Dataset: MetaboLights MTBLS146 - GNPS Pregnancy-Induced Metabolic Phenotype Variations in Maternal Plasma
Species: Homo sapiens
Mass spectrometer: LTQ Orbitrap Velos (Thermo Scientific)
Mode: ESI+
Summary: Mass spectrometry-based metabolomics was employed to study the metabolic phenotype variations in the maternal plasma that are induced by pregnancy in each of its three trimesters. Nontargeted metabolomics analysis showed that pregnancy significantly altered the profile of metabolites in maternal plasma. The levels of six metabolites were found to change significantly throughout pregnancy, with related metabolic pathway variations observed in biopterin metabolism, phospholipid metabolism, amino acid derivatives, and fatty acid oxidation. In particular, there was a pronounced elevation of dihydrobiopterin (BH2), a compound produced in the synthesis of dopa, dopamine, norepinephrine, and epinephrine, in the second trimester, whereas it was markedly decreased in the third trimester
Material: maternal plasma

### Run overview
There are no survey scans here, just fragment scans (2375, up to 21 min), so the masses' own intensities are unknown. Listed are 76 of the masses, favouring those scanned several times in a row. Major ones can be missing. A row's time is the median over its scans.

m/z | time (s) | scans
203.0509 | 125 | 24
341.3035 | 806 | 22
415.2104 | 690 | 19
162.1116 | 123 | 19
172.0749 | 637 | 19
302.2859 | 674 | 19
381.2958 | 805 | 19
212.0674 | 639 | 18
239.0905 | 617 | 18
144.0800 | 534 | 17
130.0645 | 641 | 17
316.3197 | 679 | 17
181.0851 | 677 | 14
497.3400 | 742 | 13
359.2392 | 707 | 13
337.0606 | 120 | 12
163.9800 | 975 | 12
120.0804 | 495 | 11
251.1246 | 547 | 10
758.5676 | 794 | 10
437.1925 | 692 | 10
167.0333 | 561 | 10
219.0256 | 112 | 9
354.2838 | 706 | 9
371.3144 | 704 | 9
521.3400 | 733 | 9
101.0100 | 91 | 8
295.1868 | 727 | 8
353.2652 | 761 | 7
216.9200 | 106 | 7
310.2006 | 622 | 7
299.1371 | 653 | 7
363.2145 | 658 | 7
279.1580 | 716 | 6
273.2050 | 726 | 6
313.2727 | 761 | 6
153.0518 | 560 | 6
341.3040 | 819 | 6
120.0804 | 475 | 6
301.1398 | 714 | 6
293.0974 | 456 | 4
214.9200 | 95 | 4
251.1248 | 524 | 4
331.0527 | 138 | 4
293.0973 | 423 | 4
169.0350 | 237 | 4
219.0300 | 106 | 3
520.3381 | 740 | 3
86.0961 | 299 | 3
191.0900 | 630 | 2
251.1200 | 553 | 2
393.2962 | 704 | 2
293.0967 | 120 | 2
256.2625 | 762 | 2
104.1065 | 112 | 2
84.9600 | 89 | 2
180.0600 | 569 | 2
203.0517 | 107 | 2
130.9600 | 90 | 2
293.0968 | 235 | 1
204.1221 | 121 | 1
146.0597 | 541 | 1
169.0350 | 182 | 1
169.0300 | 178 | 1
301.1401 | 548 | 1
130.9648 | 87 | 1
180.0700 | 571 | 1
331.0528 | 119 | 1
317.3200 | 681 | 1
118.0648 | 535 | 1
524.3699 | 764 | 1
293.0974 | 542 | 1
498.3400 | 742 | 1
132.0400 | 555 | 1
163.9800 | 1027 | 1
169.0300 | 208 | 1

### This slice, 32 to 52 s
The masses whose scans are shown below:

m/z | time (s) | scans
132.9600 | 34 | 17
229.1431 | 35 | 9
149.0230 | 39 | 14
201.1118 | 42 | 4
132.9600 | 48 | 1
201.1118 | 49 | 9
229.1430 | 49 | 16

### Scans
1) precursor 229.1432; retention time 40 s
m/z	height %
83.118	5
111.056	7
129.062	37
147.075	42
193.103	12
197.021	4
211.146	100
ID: Best ion formula, uncertain: C12H21O4+. A better scan would help confirm this. Some main peaks are unassigned, so the spectrum may be mixed.

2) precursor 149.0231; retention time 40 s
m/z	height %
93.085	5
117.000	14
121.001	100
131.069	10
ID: Best ion formula, uncertain: C8H5O3+. A better scan would help confirm this. Some main peaks are unassigned, so the spectrum may be mixed.

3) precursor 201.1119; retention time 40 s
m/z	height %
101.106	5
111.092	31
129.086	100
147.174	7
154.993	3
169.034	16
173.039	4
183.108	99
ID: Best ion formula, uncertain: C10H17O4+. A better scan would help confirm this. Some main peaks are unassigned, so the spectrum may be mixed.

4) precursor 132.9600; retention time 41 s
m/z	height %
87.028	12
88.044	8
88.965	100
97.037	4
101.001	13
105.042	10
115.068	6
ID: Reads as inorganic or metal-containing ion. Estimated probability 0.80.

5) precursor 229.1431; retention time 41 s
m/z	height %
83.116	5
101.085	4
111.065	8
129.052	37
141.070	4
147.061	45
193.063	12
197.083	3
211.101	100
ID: The ion is C12H21O4+. A better scan would help confirm this. Some main peaks are unassigned, so the spectrum may be mixed.

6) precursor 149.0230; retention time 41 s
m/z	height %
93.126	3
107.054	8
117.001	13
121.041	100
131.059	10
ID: Best ion formula, uncertain: C8H5O3+. A better scan would help confirm this. Some main peaks are unassigned, so the spectrum may be mixed.

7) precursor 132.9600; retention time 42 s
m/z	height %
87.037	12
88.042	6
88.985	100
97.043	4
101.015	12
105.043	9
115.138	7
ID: Reads as inorganic or metal-containing ion. A better scan would help confirm this. Estimated probability 0.78.

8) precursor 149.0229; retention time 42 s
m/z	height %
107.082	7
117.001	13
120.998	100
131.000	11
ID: Best ion formula, uncertain: C8H5O3+. A better scan would help confirm this. Some main peaks are unassigned, so the spectrum may be mixed.

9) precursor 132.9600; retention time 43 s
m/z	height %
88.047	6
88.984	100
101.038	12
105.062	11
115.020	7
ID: Reads as inorganic or metal-containing ion. A better scan would help confirm this. Estimated probability 0.78.

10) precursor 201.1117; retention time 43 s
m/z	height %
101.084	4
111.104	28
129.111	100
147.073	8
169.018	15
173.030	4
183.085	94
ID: Best ion formula, uncertain: C10H17O4+. A better scan would help confirm this. Some main peaks are unassigned, so the spectrum may be mixed.

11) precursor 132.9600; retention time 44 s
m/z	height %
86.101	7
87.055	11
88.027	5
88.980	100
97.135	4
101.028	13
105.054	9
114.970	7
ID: Reads as inorganic or metal-containing ion. A better scan would help confirm this. Estimated probability 0.78.

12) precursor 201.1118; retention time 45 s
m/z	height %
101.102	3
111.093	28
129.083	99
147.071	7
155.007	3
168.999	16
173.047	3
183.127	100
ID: Best ion formula, uncertain: C10H17O4+. A better scan would help confirm this. Some main peaks are unassigned, so the spectrum may be mixed.

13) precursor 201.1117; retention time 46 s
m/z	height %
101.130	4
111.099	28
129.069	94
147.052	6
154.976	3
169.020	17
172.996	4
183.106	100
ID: Best ion formula, uncertain: C10H17O4+. A better scan would help confirm this. Some main peaks are unassigned, so the spectrum may be mixed.

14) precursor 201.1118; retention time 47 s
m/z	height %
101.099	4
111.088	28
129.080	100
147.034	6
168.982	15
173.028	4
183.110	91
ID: Best ion formula, uncertain: C10H17O4+. A better scan would help confirm this. Some main peaks are unassigned, so the spectrum may be mixed.

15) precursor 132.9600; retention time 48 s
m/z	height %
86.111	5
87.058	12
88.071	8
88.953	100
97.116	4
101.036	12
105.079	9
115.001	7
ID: Reads as inorganic or metal-containing ion. A better scan would help confirm this. Estimated probability 0.78.

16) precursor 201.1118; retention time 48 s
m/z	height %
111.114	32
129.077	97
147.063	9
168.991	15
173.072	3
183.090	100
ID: Best ion formula, uncertain: C10H17O4+. A better scan would help confirm this. Some main peaks are unassigned, so the spectrum may be mixed.

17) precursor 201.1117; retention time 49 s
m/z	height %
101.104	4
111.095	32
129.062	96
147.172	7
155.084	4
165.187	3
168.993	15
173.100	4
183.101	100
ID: Best ion formula, uncertain: C10H17O4+. A better scan would help confirm this. Some main peaks are unassigned, so the spectrum may be mixed.

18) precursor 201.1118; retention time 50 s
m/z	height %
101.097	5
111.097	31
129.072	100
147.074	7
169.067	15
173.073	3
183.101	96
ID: Best ion formula, uncertain: C10H17O4+. A better scan would help confirm this. Some main peaks are unassigned, so the spectrum may be mixed.

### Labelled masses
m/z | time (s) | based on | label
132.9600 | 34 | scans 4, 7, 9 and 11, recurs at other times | probably an inorganic or metal-containing ion (perhaps background, or a peak's tail)
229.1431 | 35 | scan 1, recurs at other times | tentatively C12H21O4+ (the spectrum may be mixed) (perhaps background, or a peak's tail)
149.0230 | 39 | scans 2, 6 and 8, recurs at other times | tentatively C8H5O3+ (the spectrum may be mixed) (perhaps background, or a peak's tail)
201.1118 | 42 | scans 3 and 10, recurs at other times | tentatively C10H17O4+ (the spectrum may be mixed) (perhaps background, or a peak's tail)
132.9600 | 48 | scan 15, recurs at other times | probably an inorganic or metal-containing ion (perhaps background, or a peak's tail)
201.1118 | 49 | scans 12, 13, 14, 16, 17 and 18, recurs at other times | tentatively C10H17O4+ (the spectrum may be mixed) (perhaps background, or a peak's tail)
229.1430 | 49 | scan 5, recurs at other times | probably C12H21O4+ (the spectrum may be mixed) (perhaps background, or a peak's tail)